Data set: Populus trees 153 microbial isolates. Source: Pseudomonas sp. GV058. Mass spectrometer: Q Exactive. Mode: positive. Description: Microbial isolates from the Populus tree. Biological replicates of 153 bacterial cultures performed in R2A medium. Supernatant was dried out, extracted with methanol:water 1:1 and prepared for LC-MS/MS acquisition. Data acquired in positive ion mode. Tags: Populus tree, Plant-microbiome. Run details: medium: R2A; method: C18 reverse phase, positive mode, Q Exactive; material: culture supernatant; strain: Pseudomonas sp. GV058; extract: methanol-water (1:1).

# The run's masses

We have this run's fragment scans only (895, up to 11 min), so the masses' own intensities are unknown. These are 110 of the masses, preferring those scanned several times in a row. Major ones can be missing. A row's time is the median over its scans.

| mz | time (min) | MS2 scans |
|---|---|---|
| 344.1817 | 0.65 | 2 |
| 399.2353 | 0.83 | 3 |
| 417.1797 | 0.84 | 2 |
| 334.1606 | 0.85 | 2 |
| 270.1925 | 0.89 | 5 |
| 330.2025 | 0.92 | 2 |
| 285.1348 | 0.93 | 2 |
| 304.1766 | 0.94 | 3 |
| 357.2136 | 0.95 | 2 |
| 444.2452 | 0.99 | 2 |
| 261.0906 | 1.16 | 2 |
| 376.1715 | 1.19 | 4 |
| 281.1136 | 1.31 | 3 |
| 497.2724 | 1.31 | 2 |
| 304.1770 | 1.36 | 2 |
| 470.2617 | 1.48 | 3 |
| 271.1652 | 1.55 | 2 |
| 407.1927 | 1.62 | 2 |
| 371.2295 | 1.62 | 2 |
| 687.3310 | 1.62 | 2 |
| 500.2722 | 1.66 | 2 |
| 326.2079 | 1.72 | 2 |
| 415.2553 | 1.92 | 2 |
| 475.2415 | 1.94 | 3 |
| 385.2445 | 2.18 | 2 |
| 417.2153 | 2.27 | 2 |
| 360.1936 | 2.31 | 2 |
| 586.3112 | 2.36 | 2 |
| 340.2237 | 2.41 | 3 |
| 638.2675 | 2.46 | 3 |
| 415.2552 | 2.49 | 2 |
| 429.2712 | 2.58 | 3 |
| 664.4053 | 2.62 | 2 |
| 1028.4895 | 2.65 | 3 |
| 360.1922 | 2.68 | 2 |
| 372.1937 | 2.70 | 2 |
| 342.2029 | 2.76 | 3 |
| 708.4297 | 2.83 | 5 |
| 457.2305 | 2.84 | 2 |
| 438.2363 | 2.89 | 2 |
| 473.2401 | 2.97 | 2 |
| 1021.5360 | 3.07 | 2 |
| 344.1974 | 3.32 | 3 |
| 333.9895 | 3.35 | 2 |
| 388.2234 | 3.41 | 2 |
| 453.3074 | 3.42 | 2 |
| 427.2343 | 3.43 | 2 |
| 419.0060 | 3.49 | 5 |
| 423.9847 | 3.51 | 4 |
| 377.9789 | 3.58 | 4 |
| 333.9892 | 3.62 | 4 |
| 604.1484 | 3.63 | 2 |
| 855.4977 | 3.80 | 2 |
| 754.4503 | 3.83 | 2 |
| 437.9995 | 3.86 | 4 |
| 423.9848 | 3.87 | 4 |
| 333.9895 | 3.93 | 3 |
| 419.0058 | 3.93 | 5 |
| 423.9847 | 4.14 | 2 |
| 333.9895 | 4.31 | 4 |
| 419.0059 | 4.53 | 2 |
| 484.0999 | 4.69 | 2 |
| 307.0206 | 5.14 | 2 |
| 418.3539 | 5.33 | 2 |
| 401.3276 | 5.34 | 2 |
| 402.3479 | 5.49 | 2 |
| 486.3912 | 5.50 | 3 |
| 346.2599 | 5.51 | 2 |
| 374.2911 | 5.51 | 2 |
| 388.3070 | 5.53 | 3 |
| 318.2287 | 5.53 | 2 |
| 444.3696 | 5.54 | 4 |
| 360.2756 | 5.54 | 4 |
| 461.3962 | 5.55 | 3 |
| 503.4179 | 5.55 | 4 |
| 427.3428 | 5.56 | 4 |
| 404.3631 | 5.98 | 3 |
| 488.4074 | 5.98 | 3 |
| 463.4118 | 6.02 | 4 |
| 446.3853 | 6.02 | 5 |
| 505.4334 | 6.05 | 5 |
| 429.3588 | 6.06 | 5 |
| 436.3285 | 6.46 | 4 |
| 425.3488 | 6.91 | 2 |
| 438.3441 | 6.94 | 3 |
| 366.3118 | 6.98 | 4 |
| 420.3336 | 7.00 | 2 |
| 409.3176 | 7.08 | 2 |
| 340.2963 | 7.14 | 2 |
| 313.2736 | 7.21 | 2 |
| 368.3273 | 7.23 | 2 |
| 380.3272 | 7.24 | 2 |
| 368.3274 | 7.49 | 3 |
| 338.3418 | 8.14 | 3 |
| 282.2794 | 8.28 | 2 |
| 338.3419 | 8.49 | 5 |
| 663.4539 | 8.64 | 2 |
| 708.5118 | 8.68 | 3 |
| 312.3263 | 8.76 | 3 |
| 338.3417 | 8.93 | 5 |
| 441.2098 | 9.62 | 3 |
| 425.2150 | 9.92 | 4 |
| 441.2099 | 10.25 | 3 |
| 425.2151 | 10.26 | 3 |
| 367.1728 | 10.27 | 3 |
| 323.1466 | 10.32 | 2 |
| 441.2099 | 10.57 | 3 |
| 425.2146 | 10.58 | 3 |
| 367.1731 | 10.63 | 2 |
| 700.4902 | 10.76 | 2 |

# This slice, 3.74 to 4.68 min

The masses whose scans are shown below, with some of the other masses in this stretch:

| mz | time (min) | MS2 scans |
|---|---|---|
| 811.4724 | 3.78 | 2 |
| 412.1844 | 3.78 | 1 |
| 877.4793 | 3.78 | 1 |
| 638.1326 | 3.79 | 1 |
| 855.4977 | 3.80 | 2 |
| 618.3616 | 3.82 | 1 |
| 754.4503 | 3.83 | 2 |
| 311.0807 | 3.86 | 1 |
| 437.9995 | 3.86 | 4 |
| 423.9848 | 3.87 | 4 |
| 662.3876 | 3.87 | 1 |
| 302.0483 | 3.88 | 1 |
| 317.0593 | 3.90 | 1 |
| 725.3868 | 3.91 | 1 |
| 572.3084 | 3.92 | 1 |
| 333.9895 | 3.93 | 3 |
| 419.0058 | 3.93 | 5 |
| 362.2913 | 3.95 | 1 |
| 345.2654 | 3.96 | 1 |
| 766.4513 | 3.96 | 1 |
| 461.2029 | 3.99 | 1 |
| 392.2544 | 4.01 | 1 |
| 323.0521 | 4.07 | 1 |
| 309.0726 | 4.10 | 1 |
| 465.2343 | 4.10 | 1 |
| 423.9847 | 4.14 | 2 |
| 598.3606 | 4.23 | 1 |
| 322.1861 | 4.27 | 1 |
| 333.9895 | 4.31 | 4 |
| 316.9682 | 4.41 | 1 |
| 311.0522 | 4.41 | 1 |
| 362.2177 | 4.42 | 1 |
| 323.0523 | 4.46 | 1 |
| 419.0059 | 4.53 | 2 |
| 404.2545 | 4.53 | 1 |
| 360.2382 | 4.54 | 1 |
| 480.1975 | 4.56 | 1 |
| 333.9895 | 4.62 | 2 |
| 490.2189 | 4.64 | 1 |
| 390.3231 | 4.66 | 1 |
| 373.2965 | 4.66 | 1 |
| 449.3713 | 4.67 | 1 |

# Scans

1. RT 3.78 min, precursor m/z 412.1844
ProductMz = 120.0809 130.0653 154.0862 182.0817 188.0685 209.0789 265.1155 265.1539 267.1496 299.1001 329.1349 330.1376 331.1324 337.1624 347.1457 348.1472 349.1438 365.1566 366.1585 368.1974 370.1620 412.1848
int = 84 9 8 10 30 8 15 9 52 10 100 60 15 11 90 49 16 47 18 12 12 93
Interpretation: Best ion formula, uncertain: C20H27N3NaO5+. This scan alone may not settle the call. Estimated probability 0.79.
Fragment ions: 120.0809 = C8H10N+; 130.0653 = C9H8N+; 154.0862 = C8H12NO2+; 182.0817 = C9H12NO3+; 188.0685 = C9H11NNaO2+; 209.0789 = C9H14NaO4+; 265.1155 = C11H18N2NaO4+; 265.1539 = C14H21N2O3+; 267.1496 = C17H19N2O+; 299.1001 = C14H16N2NaO4+; 347.1457 = C15H22N3NaO5+•; 370.1620 = C19H25NNaO5+ (loss of CH2N2); 412.1848 = precursor

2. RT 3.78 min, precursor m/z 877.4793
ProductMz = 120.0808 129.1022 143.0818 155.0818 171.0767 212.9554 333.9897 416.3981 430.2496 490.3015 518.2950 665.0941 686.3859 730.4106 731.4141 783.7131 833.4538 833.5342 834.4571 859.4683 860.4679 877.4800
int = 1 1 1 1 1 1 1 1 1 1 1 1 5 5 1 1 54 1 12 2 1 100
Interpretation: Likely formula C43H66N8O10 ([M+Na]+, ion C43H66N8NaO10+). Estimated probability 0.96.
Fragment ions: 730.4106 = C34H57N7NaO9+; 859.4683 = C43H64N8NaO9+ (loss of H2O); 877.4800 = precursor

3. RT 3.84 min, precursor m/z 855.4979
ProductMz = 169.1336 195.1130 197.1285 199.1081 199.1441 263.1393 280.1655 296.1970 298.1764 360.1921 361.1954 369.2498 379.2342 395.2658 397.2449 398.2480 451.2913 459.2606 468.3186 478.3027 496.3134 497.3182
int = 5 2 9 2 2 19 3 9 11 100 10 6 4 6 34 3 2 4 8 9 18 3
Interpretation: Elutes with scan 2, and the two masses fit one molecule, C43H66N8O10, as [M+Na]+ there and [M+H]+ here. Tentatively CC(C)C(NC(=O)C(NC(=O)C1CCCN1C(=O)C(N)C(C)O)C(C)C)C(=O)NC(C(=O)N1CCCC1C(=O)N1CCCC1C(=O)NC(Cc1ccccc1)C(=O)O)C(C)C or a related isomer (C43H66N8O10, [M+H]+). Estimated probability 0.62. Class: Polypeptides.
Fragment ions: 169.1336 = C9H17N2O+; 197.1285 = C10H17N2O2+; 263.1393 = C14H19N2O3+; 296.1970 = C15H26N3O3+; 298.1764 = C14H24N3O4+

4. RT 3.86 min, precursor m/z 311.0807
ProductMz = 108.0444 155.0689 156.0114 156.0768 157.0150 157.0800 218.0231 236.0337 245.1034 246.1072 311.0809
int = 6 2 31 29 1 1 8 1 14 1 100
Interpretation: Sulfadimethoxine, C12H14N4O4S, [M+H]+, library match (level 2). SMILES COc1cc(NS(=O)(=O)c2ccc(N)cc2)nc(OC)n1. (Benzenoids / Benzene and substituted derivatives).
Fragment ions: 108.0444 = C6H6NO+; 156.0114 = C6H6NO2S+; 156.0768 = C6H10N3O2+; 218.0231 = C6H8N3O4S+ (loss of C6H7N); 245.1034 = C12H13N4O2+ (loss of H2O2S); 311.0809 = precursor

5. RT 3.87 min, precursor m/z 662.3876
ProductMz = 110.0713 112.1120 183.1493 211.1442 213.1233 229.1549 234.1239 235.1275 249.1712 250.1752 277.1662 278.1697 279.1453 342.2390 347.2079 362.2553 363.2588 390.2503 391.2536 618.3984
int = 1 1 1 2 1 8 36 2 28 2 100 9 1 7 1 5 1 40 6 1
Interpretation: Best ion formula, uncertain: C32H52N7O8+. Another ion of the same compound would help confirm this. Estimated probability 0.56.
Fragment ions: 229.1549 = C11H21N2O3+; 234.1239 = C12H16N3O2+; 249.1712 = C13H21N4O+; 277.1662 = C14H21N4O2+

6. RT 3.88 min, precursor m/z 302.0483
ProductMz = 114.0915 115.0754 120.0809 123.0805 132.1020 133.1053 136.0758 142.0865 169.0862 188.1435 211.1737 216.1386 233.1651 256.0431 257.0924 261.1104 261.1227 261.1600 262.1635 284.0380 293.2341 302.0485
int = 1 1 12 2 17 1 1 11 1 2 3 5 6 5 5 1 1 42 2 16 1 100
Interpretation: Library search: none. No formula scored well. Losses from the precursor: H2O to 284.0380, CH2O2 to 256.0431.

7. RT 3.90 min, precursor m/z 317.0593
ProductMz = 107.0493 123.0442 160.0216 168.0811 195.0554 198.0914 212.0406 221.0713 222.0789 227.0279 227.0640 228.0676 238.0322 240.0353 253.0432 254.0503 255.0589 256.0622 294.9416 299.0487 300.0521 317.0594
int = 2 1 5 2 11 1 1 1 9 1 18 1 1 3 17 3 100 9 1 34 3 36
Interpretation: Likely formula C15H12N2O4S ([M+H]+, ion C15H13N2O4S+). Estimated probability 0.98.
Fragment ions: 160.0216 = C9H6NS+; 195.0554 = C12H7N2O+; 227.0640 = C13H11N2S+ (loss of C2H2O4); 253.0432 = C14H9N2OS+ (loss of CH2O2 + H2O); 255.0589 = C14H11N2OS+ (loss of CH2O3); 299.0487 = C15H11N2O3S+ (loss of H2O); 317.0594 = precursor

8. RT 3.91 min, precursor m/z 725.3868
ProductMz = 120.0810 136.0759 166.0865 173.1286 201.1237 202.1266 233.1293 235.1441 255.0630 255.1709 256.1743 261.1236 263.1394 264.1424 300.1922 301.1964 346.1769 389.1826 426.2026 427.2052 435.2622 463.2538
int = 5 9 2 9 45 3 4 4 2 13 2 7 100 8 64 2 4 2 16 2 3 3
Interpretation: Likely formula C37H52N6O9 ([M+H]+, ion C37H53N6O9+). Estimated probability 0.98. Class: Carboxylic acids and derivatives.
Ranked candidates for C37H52N6O9 [M+H]+: CC(C)CC(NC(=O)C(N)CO)C(=O)NC(C(=O)NC(Cc1ccc(O)cc1)C(=O)N1CCCC1C(=O)NC(Cc1ccccc1)C(=O)O)C(C)C (in silico) 10%; none of these 90%
Fragment ions: 120.0810 = C8H10N+; 136.0759 = C8H10NO+; 173.1286 = C8H17N2O2+; 201.1237 = C9H17N2O3+; 233.1293 = C13H17N2O2+; 255.1709 = C13H23N2O3+; 261.1236 = C14H17N2O3+; 263.1394 = C14H19N2O3+; 300.1922 = C14H26N3O4+; 346.1769 = C18H24N3O4+; 426.2026 = C23H28N3O5+

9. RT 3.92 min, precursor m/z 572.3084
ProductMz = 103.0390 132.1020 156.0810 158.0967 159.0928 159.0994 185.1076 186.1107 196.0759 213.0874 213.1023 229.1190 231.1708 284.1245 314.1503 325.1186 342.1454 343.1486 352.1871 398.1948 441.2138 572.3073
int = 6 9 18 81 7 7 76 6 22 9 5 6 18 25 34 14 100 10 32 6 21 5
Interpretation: Likely formula C29H41N5O7 ([M+H]+, ion C29H42N5O7+). Estimated probability 0.95.
Fragment ions: 103.0390 = C4H7O3+; 132.1020 = C6H14NO2+; 156.0810 = C11H10N+; 158.0967 = C11H12N+; 159.0928 = C10H11N2+; 185.1076 = C12H13N2+; 196.0759 = C13H10NO+; 213.0874 = C9H13N2O4+; 213.1023 = C13H13N2O+; 229.1190 = C10H17N2O4+; 231.1708 = C11H23N2O3+; 284.1245 = C12H18N3O5+; 314.1503 = C17H20N3O3+; 325.1186 = C18H17N2O4+; 342.1454 = C18H20N3O4+; 352.1871 = C17H26N3O5+; 441.2138 = C23H29N4O5+; 572.3073 = precursor

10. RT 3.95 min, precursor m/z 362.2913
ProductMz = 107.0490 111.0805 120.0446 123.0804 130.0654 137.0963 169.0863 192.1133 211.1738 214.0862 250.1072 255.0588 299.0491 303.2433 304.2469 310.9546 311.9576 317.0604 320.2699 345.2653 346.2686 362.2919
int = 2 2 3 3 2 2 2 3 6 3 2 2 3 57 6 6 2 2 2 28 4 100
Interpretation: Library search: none. No formula scored well. Losses from the precursor: NH3 to 345.2653. Small ions: 123.0804 C8H11O+.

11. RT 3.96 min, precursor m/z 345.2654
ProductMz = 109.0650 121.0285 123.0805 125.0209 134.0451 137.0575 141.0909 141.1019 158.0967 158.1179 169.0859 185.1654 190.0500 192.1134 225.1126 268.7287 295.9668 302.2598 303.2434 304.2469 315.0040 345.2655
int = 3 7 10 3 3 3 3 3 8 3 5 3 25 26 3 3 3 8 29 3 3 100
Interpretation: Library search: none. No formula scored well. Losses from the precursor: HNCO to 302.2598. Small ions: 158.0967 C11H12N+, 141.0909 C8H13O2+, 123.0805 C8H11O+, 109.0650 C7H9O+.

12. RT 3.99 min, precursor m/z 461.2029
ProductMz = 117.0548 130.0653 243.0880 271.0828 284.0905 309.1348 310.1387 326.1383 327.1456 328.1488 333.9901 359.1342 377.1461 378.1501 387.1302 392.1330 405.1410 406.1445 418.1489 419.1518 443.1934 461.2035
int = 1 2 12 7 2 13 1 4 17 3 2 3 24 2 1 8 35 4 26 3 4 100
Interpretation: Best ion formula, uncertain: C22H29N4O7+. This scan alone may not settle the call. Estimated probability 0.69.
Fragment ions: 117.0548 = C5H9O3+; 130.0653 = C9H8N+; 243.0880 = C12H11N4O2+; 271.0828 = C13H11N4O3+; 309.1348 = C17H17N4O2+; 326.1383 = C19H20NO4+; 327.1456 = C17H19N4O3+; 359.1342 = C17H19N4O5+; 377.1461 = C17H21N4O6+ (loss of C5H8O); 387.1302 = C18H19N4O6+ (loss of C4H10O); 392.1330 = C17H20N4O7+•; 405.1410 = C18H21N4O7+ (loss of C4H8); 418.1489 = C19H22N4O7+•; 443.1934 = C22H27N4O6+ (loss of H2O); 461.2035 = precursor

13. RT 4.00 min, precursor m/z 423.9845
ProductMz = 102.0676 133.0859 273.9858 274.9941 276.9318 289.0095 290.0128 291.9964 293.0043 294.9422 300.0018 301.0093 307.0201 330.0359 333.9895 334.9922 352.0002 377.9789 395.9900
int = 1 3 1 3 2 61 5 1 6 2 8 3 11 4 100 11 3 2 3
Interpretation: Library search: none. Tentative formulas, best first: C17H15BrNO5S+, score 0.30.

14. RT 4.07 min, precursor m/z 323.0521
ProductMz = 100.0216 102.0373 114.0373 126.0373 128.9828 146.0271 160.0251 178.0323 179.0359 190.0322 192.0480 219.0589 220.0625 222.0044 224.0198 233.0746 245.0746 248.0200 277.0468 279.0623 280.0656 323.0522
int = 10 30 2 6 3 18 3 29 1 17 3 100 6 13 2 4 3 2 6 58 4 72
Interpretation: Likely CN1C(C(=O)O)CSC1c1csc(-c2ccccc2O)n1 (C14H14N2O3S2, [M+H]+). Estimated probability 0.72. Class: Carboxylic acids and derivatives.
Ranked candidates for C14H14N2O3S2 [M+H]+: CN1C(C(=O)O)CSC1c1csc(-c2ccccc2O)n1 72%; none of these 28%
Fragment ions: 100.0216 = C4H6NS+; 102.0373 = C4H8NS+; 126.0373 = C6H8NS+; 146.0271 = C5H8NO2S+; 178.0323 = C9H8NOS+; 190.0322 = C10H8NOS+; 219.0589 = C11H11N2OS+; 222.0044 = C10H8NOS2+; 233.0746 = C12H13N2OS+ (loss of C2H2O2S); 277.0468 = C13H13N2OS2+ (loss of CH2O2); 279.0623 = C13H15N2OS2+ (loss of CO2); 323.0522 = precursor

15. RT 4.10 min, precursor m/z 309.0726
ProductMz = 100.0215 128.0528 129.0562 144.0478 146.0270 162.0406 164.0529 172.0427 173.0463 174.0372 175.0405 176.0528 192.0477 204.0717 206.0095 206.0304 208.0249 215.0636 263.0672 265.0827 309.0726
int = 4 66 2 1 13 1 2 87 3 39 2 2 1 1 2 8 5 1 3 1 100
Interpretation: Tentatively CN1C(C(=O)O)CSC1C1CSC(c2ccccc2)=N1 (C14H16N2O2S2, [M+H]+). Estimated probability 0.60. Class: Carboxylic acids and derivatives.
Ranked candidates for C14H16N2O2S2 [M+H]+: CN1C(C(=O)O)CSC1C1CSC(c2ccccc2)=N1 60%; none of these 40%
Fragment ions: 100.0215 = C4H6NS+; 128.0528 = C6H10NS+; 146.0270 = C5H8NO2S+; 172.0427 = C7H10NO2S+; 174.0372 = C10H8NS+; 206.0304 = C7H12NO2S2+; 208.0249 = C10H10NS2+; 309.0726 = precursor

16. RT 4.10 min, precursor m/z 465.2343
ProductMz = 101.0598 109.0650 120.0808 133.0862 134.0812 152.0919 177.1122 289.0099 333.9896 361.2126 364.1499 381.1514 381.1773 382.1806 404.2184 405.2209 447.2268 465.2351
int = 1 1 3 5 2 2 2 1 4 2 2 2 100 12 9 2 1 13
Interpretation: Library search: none. Tentative formulas, best first: C22H33N4O7+, score 0.54. Top candidate: [M+H]+ of C22H32N4O7. If C22H33N4O7+: assigned product ions: 404.2184 C21H30N3O5+, 381.1773 C17H25N4O6+, 133.0862 C6H13O3+.

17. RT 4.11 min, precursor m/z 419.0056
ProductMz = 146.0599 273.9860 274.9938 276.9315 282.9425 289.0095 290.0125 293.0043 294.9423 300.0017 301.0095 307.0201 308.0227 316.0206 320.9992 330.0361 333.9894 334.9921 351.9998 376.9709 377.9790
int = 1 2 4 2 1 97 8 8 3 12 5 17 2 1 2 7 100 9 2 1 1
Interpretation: Reads as iron adduct ion (FeC17H15O9+). Estimated probability 0.53.

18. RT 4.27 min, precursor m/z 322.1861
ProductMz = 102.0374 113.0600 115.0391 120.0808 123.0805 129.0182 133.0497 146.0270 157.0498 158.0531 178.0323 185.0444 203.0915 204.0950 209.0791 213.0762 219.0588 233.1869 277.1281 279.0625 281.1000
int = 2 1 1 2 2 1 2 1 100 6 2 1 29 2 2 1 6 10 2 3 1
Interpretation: Likely formula C14H24O7 ([M+NH4]+, ion C14H28NO7+). Estimated probability 0.86.
Fragment ions: 157.0498 = C7H9O4+; 203.0915 = C9H15O5+

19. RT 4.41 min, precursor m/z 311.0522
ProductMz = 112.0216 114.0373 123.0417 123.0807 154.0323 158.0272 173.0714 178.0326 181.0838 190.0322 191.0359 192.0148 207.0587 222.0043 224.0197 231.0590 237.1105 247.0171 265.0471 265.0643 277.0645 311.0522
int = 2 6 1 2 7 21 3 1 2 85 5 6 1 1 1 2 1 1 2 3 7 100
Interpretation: Likely O=C(O)C1CSC(C2CSC(c3ccccc3O)=N2)N1 (C13H14N2O3S2, [M+H]+). Estimated probability 0.75. Class: Carboxylic acids and derivatives.
Ranked candidates for C13H14N2O3S2 [M+H]+: O=C(O)C1CSC(C2CSC(c3ccccc3O)=N2)N1 75%; none of these 25%
Fragment ions: 114.0373 = C5H8NS+; 154.0323 = C7H8NOS+; 158.0272 = C6H8NO2S+; 190.0322 = C10H8NOS+; 192.0148 = C6H10NO2S2+; 277.0645 = C13H13N2O3S+ (loss of H2S); 311.0522 = precursor

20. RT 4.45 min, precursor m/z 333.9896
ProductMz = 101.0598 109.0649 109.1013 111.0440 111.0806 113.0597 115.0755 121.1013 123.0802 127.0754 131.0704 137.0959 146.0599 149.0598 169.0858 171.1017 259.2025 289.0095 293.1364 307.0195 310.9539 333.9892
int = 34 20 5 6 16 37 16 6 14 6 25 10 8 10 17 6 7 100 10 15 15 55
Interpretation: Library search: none. No formula scored well. Small ions: 131.0704 C6H11O3+, 127.0754 C7H11O2+, 123.0802 C8H11O+, 121.1013 C9H13+, 115.0755 C6H11O2+, 113.0597 C6H9O2+, 111.0806 C7H11O+, 111.0440 C6H7O2+, 109.1013 C8H13+, 109.0649 C7H9O+, 101.0598 C5H9O2+.

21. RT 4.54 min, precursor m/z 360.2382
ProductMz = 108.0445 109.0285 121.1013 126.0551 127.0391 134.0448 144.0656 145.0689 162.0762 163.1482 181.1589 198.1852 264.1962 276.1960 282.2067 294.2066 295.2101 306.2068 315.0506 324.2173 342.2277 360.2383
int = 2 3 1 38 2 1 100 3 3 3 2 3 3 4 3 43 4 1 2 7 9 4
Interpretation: Composition C18H34NO6+; not identified further. Estimated probability 1.00.
Fragment ions: 126.0551 = C6H8NO2+; 144.0656 = C6H10NO3+; 294.2066 = C17H28NO3+; 324.2173 = C18H30NO4+ (loss of 2 H2O); 342.2277 = C18H32NO5+ (loss of H2O); 360.2383 = precursor

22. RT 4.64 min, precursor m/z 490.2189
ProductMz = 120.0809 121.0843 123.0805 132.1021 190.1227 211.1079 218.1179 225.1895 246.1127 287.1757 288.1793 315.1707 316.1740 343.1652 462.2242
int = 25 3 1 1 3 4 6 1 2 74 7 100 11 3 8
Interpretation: Best ion formula, uncertain: C24H32N3O8+. Estimated probability 0.51.
Fragment ions: 120.0809 = C8H10N+; 211.1079 = C10H15N2O3+; 218.1179 = C13H16NO2+; 287.1757 = C17H23N2O2+; 315.1707 = C18H23N2O3+; 462.2242 = C23H32N3O7+ (loss of CO)

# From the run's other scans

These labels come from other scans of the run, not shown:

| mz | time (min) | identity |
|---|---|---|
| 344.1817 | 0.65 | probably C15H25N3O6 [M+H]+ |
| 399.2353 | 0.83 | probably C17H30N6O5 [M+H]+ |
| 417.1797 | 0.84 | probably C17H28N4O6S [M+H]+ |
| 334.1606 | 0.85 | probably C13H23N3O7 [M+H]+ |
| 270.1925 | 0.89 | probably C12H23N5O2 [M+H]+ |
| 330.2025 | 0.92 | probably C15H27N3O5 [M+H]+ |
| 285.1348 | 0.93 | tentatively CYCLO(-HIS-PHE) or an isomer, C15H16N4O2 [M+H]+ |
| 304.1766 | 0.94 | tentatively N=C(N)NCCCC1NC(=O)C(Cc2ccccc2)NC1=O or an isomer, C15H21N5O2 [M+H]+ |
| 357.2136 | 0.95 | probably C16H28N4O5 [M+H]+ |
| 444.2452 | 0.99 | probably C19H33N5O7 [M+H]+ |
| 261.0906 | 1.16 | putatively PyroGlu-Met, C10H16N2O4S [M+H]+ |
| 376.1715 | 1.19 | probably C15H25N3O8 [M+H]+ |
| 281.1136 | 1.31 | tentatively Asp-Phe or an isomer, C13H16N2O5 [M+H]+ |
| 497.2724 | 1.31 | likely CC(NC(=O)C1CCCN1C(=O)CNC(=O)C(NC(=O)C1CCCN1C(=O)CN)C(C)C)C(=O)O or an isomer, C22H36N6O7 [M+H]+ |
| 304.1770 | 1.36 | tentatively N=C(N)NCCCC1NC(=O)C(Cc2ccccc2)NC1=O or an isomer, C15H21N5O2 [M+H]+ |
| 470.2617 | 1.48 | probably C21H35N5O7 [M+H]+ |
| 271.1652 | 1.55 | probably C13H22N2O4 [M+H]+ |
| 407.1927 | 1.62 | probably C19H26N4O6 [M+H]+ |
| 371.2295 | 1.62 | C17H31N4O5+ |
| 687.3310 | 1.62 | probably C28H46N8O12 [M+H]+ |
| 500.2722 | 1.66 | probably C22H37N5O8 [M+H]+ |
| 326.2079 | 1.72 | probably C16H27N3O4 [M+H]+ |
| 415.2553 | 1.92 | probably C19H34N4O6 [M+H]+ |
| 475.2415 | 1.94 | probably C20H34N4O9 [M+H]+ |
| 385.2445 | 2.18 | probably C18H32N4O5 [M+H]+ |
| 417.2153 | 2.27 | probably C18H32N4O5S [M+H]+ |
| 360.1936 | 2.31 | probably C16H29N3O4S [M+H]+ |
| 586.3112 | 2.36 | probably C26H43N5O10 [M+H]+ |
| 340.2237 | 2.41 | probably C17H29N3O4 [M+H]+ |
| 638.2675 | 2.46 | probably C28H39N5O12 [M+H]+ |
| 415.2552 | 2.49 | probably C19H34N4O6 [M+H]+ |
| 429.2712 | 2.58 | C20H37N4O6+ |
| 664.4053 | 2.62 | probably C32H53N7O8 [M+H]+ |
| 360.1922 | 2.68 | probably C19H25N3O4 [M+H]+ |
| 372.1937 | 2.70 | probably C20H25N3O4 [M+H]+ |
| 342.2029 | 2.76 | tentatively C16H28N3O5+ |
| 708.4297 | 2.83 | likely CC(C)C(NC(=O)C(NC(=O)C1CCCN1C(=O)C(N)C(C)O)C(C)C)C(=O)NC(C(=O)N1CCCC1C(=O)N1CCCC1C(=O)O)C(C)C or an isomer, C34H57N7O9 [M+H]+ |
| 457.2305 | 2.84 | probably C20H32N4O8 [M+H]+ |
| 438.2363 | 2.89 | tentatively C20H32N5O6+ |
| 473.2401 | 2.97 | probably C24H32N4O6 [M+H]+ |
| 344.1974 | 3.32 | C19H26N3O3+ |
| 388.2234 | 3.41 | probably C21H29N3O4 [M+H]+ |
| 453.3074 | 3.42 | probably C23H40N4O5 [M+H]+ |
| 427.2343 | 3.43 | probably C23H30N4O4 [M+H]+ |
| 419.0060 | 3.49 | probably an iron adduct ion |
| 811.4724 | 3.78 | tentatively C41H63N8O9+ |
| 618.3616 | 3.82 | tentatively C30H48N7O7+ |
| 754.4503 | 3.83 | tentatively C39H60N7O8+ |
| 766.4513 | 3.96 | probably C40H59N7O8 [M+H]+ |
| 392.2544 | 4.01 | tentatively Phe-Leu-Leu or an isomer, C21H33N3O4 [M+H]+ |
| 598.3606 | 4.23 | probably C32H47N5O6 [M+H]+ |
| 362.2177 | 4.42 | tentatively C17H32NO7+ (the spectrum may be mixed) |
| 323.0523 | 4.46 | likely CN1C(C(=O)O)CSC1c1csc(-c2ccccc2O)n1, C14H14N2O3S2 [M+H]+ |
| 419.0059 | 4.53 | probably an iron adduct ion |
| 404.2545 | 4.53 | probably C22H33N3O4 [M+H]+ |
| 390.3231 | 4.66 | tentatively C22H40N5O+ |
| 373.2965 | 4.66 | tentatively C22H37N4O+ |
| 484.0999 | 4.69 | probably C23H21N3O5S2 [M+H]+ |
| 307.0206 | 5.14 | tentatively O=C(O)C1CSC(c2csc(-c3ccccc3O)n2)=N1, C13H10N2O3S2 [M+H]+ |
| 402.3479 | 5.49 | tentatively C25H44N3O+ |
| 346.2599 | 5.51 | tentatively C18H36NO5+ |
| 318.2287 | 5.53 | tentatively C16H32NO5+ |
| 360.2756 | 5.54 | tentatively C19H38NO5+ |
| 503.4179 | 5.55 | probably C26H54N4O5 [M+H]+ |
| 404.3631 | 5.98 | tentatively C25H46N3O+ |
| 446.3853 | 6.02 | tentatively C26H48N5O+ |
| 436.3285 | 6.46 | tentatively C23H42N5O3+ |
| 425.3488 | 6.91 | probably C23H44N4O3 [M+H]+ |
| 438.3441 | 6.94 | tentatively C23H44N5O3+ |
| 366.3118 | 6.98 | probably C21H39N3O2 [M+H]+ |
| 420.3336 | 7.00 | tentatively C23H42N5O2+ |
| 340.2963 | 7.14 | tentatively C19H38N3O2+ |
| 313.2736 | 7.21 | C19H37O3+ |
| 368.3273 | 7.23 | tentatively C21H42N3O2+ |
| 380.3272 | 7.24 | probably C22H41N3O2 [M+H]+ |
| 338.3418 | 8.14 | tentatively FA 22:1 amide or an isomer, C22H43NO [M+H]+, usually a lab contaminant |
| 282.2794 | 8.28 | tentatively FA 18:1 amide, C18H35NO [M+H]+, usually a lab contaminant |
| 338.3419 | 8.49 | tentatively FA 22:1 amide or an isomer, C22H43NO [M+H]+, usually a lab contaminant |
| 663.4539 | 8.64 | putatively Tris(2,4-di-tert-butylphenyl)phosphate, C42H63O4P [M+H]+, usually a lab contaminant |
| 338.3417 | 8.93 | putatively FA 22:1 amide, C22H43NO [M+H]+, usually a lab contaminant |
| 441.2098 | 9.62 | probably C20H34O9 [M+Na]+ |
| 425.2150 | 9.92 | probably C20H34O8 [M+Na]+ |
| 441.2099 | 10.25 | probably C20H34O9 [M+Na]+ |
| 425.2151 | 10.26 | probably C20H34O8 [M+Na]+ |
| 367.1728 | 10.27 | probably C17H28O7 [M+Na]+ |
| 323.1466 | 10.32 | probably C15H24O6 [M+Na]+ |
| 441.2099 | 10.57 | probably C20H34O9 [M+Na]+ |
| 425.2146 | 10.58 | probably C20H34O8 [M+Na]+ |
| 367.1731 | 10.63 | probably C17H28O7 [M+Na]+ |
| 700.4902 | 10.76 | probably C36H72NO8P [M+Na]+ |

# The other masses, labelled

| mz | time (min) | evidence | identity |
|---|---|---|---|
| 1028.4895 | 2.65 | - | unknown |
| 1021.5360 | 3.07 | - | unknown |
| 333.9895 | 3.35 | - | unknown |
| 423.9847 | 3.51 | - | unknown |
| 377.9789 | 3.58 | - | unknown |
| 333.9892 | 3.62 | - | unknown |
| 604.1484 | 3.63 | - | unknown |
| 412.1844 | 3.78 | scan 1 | tentatively C20H27N3NaO5+ |
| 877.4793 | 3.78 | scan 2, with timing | probably [M+Na]+ of the molecule that gives 855.4977 (C43H66N8O10) |
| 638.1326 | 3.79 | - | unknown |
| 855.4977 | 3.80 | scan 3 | tentatively CC(C)C(NC(=O)C(NC(=O)C1CCCN1C(=O)C(N)C(C)O)C(C)C)C(=O)NC(C(=O)N1CCCC1C(=O)N1CCCC1C(=O)NC(Cc1ccccc1)C(=O)O)C(C)C or an isomer, C43H66N8O10 [M+H]+ |
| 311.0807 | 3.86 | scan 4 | putatively Sulfadimethoxine, C12H14N4O4S [M+H]+, often an added standard |
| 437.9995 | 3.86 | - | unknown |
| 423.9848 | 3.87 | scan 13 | unknown |
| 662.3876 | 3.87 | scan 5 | tentatively C32H52N7O8+ |
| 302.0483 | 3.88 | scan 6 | unknown |
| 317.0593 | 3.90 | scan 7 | probably C15H12N2O4S [M+H]+ |
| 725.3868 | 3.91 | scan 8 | probably C37H52N6O9 [M+H]+ |
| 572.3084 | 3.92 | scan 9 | probably C29H41N5O7 [M+H]+ |
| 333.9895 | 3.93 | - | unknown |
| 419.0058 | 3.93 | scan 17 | probably an iron adduct ion |
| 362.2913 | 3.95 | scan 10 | unknown |
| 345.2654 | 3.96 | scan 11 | unknown |
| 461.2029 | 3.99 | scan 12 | tentatively C22H29N4O7+ |
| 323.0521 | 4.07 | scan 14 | likely CN1C(C(=O)O)CSC1c1csc(-c2ccccc2O)n1, C14H14N2O3S2 [M+H]+ |
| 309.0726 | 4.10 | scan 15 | tentatively CN1C(C(=O)O)CSC1C1CSC(c2ccccc2)=N1, C14H16N2O2S2 [M+H]+ |
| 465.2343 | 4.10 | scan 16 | unknown |
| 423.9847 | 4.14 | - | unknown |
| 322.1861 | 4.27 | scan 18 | probably C14H24O7 [M+NH4]+ |
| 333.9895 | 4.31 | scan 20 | unknown |
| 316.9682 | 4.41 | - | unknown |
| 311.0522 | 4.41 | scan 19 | likely O=C(O)C1CSC(C2CSC(c3ccccc3O)=N2)N1, C13H14N2O3S2 [M+H]+ |
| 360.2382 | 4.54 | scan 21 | C18H34NO6+ |
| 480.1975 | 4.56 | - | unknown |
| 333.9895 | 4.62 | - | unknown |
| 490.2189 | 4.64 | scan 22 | tentatively C24H32N3O8+ |
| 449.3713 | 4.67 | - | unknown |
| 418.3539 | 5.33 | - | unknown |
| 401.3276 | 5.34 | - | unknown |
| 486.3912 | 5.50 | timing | probably [M+H-NH3]+ of the molecule that gives 503.4179 (C26H54N4O5) |
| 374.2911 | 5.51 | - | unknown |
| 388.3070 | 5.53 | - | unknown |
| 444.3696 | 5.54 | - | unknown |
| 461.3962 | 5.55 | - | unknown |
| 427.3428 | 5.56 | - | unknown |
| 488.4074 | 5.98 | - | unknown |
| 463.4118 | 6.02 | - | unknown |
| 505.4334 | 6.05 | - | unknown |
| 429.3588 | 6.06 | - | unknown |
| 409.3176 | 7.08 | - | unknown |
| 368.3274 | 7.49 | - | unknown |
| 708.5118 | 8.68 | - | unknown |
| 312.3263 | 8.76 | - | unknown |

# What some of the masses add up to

- At 3.80 min, 2 masses probably come from one molecule, tentatively CC(C)C(NC(=O)C(NC(=O)C1CCCN1C(=O)C(N)C(C)O)C(C)C)C(=O)NC(C(=O)N1CCCC1C(=O)N1CCCC1C(=O)NC(Cc1ccccc1)C(=O)O)C(C)C or an isomer (C43H66N8O10): 855.4977 [M+H]+ and 877.4793 [M+Na]+.
- At 5.55 min, 2 masses probably come from one molecule, C26H54N4O5: 503.4179 [M+H]+ and 486.3912 [M+H-NH3]+.